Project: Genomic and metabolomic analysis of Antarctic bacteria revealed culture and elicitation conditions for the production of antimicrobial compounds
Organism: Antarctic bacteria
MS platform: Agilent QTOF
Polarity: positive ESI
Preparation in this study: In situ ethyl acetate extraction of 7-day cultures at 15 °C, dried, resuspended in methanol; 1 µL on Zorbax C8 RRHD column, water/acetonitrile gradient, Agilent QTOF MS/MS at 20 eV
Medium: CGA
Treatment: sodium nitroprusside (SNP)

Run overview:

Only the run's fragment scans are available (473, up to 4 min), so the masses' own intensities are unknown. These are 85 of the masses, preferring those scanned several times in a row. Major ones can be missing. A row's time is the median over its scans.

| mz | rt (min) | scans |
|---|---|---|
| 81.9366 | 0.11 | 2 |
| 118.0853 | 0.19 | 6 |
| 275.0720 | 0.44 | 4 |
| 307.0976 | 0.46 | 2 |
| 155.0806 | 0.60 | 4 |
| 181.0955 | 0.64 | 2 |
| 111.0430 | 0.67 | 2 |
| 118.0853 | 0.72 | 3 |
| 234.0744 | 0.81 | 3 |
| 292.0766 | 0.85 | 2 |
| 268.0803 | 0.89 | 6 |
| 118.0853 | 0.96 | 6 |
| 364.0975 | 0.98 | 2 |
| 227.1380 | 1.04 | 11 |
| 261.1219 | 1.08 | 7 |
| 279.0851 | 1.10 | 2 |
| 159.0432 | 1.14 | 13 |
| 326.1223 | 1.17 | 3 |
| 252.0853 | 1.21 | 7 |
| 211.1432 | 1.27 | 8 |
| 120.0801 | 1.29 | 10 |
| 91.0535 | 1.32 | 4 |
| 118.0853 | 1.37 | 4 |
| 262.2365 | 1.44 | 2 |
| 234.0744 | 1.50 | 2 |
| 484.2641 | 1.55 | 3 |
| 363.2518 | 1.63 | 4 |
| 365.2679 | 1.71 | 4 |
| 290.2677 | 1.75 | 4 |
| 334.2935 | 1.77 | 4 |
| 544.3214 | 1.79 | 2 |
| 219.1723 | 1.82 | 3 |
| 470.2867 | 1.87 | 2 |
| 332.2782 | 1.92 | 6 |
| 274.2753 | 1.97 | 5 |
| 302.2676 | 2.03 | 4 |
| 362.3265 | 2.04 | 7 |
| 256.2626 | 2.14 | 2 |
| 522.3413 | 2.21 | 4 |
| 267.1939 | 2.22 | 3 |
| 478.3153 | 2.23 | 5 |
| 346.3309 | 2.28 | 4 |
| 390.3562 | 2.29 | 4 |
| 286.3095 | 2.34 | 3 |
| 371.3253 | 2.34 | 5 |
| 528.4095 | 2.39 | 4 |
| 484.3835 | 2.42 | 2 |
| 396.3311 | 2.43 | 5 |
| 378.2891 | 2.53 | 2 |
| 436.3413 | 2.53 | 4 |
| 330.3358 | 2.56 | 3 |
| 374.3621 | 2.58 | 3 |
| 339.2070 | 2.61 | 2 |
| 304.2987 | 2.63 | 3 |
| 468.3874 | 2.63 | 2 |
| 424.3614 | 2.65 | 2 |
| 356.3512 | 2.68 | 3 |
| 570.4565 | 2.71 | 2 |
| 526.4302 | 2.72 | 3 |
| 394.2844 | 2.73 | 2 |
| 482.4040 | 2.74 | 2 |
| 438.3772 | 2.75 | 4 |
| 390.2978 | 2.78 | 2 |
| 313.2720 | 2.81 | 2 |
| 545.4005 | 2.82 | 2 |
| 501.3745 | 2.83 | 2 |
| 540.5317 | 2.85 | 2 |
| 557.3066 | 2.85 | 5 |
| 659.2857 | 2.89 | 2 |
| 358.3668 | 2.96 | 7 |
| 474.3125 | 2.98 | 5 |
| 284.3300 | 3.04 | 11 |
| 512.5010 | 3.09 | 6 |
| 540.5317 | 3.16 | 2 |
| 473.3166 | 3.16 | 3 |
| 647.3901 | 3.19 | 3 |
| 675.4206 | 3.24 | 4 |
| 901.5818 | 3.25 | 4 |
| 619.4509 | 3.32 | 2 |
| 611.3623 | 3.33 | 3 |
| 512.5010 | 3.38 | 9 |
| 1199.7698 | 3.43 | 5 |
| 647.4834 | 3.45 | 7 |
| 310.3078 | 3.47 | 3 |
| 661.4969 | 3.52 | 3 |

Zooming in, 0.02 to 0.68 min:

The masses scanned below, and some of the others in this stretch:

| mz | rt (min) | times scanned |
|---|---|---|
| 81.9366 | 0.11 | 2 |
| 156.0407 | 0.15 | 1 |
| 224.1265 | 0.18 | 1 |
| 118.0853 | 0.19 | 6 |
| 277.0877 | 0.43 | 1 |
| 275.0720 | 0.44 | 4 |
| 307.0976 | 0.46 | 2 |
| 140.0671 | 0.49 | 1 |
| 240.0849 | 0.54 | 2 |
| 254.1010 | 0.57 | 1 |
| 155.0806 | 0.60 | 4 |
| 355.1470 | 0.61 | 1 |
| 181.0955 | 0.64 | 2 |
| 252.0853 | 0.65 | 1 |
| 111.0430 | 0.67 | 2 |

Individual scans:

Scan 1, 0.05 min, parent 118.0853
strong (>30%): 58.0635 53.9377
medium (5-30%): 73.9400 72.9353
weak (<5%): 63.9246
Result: The ion is C5H12NO2+.
Annotated peaks:
- m/z 58.0635 C3H8N+ (loss of C2H4O2)

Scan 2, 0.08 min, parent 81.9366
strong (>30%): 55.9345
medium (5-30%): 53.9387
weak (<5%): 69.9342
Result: Likely inorganic or metal-containing ion.

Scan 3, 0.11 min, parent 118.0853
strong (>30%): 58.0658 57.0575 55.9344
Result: The ion is C5H12NO2+. Class: Carboxylic acids and derivatives.
Annotated peaks:
- m/z 58.0658 C3H8N+ (loss of C2H4O2)

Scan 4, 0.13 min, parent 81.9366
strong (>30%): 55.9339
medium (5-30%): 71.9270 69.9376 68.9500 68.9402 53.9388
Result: Likely inorganic or metal-containing ion.

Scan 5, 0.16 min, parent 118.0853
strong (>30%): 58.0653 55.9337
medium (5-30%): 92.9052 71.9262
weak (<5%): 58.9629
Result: The ion is C5H12NO2+.
Annotated peaks:
- m/z 58.0653 C3H8N+ (loss of C2H4O2)

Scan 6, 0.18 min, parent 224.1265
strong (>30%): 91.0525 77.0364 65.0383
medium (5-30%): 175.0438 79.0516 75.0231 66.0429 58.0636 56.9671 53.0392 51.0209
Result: The ion is C12H18NO3+. This scan alone may not settle the call. Some main peaks are unassigned, so the spectrum may be mixed.

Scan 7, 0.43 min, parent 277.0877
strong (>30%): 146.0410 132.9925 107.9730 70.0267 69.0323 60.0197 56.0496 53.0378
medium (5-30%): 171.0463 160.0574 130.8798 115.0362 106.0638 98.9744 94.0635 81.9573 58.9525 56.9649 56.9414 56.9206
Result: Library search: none. No formula scored well. Mass differences fit C6H10O5 to 115.0362. Fragments with one fitting formula: 56.0496 C3H6N+.

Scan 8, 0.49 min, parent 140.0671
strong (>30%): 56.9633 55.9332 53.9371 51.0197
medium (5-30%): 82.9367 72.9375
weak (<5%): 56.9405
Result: Likely inorganic or metal-containing ion.

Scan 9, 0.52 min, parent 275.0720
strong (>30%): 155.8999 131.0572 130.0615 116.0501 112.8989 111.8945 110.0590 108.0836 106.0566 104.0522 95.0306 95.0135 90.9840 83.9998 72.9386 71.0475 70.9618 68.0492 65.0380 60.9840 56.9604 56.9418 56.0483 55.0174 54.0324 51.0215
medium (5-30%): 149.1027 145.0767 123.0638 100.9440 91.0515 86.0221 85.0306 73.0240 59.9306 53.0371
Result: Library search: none. No formula scored well. Fragments with one fitting formula: 86.0221 C3H4NO2+, 56.0483 C3H6N+, 55.0174 C3H3O+, 54.0324 C3H4N+.

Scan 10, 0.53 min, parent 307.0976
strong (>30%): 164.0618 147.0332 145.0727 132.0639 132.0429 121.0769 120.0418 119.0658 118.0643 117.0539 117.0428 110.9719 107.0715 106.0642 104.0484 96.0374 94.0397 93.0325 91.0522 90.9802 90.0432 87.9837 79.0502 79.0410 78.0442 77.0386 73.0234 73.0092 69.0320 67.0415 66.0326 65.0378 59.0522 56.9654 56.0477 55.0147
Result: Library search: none. No formula scored well. Fragments with one fitting formula: 132.0639 C5H10NO3+, 117.0539 C5H9O3+, 77.0386 C6H5+, 56.0477 C3H6N+.

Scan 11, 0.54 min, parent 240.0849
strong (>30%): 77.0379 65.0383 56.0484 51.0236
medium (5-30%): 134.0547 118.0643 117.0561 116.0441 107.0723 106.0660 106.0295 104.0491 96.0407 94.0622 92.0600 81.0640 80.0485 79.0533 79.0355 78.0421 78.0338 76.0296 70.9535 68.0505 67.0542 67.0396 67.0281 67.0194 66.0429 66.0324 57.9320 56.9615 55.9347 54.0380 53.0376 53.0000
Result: Best ion formula, uncertain: C11H14NO5+.
Annotated peaks:
- m/z 51.0236 C4H3+ (loss of C7H11NO5)
- m/z 53.0376 C4H5+ (loss of C7H9NO5)
- m/z 56.0484 C3H6N+ (loss of C8H8O5)
- m/z 65.0383 C5H5+ (loss of C6H9NO5)
- m/z 66.0324 C4H4N+ (loss of C7H10O5)
- m/z 67.0542 C5H7+ (loss of C6H7NO5)
- m/z 68.0505 C4H6N+ (loss of C7H8O5)
- m/z 77.0379 C6H5+ (loss of C5H9NO5)
- m/z 78.0338 C5H4N+ (loss of C6H10O5)
- m/z 79.0533 C6H7+ (loss of C5H7NO5)
- m/z 80.0485 C5H6N+ (loss of C6H8O5)
- m/z 104.0491 C7H6N+ (loss of C4H8O5)
- m/z 106.0295 C6H4NO+ (loss of C5H10O4)
- m/z 106.0660 C7H8N+ (loss of C4H6O5)
- m/z 118.0643 C8H8N+ (loss of C3H6O5)

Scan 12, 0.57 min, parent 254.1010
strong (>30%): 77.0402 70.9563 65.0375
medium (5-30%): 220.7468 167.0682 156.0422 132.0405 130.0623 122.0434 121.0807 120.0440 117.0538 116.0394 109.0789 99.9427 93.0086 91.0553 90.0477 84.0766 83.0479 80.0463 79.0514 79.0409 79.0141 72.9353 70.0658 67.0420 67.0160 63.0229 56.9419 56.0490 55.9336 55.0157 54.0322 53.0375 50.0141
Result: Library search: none. No formula scored well. Fragments with one fitting formula: 117.0538 C5H9O3+, 70.0658 C4H8N+, 63.0229 C5H3+, 56.0490 C3H6N+, 54.0322 C3H4N+.

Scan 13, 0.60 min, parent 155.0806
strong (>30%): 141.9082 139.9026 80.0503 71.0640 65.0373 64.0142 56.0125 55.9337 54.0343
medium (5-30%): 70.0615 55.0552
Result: C7H11N2O2+; most likely C7H10N2O2 as [M+H]+. No structure assigned.
Annotated peaks:
- m/z 54.0343 C3H4N+ (loss of C4H7NO2)
- m/z 55.0552 C4H7+ (loss of C3H4N2O2)
- m/z 56.0125 C2H2NO+ (loss of C5H9NO)
- m/z 65.0373 C5H5+ (loss of C2H6N2O2)
- m/z 80.0503 C5H6N+ (loss of C2H5NO2)

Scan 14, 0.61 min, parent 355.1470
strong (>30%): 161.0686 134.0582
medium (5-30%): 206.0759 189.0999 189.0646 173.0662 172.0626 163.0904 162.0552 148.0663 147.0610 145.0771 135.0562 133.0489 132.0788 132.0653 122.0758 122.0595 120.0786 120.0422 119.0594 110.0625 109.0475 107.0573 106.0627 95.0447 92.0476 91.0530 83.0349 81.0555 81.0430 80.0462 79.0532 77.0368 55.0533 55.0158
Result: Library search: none. No formula scored well. Fragments with one fitting formula: 132.0653 C5H10NO3+, 55.0533 C4H7+.

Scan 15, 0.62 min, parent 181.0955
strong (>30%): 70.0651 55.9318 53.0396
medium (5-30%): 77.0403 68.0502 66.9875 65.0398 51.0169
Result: The ion is C9H13N2O2+.
Annotated peaks:
- m/z 53.0396 C4H5+ (loss of C5H8N2O2)
- m/z 65.0398 C5H5+ (loss of C4H8N2O2)
- m/z 68.0502 C4H6N+ (loss of C5H7NO2)
- m/z 70.0651 C4H8N+ (loss of C5H5NO2)

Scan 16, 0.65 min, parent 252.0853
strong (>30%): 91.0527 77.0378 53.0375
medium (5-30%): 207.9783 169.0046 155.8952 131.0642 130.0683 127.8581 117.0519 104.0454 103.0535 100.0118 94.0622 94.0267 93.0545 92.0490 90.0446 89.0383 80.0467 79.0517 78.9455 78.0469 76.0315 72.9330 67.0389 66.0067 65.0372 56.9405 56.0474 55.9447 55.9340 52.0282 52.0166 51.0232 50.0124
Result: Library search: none. No formula scored well. Fragments with one fitting formula: 93.0545 C3H9O3+, 52.0166 C3H2N+, 51.0232 C4H3+.

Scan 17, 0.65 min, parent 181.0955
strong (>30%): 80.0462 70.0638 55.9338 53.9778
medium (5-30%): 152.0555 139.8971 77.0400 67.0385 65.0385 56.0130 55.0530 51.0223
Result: The ion is C9H13N2O2+. This scan alone may not settle the call.
Annotated peaks:
- m/z 51.0223 C4H3+ (loss of C5H10N2O2)
- m/z 55.0530 C4H7+ (loss of C5H6N2O2)
- m/z 56.0130 C2H2NO+ (loss of C7H11NO)
- m/z 65.0385 C5H5+ (loss of C4H8N2O2)
- m/z 70.0638 C4H8N+ (loss of C5H5NO2)

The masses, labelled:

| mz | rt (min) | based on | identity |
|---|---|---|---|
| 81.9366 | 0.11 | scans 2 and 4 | probably an inorganic or metal-containing ion |
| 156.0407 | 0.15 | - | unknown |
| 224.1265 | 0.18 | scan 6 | probably C12H18NO3+ (the spectrum may be mixed) |
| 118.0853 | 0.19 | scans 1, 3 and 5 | C5H12NO2+ |
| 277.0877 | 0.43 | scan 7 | unknown |
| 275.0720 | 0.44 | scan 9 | unknown |
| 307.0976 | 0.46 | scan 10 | unknown |
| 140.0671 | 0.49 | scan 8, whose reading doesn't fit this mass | unknown |
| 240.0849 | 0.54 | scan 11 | tentatively C11H14NO5+ |
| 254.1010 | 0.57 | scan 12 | unknown |
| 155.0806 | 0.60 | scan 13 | probably C7H10N2O2 [M+H]+ |
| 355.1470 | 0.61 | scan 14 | unknown |
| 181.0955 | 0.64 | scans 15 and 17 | C9H13N2O2+ |
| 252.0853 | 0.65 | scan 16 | unknown |
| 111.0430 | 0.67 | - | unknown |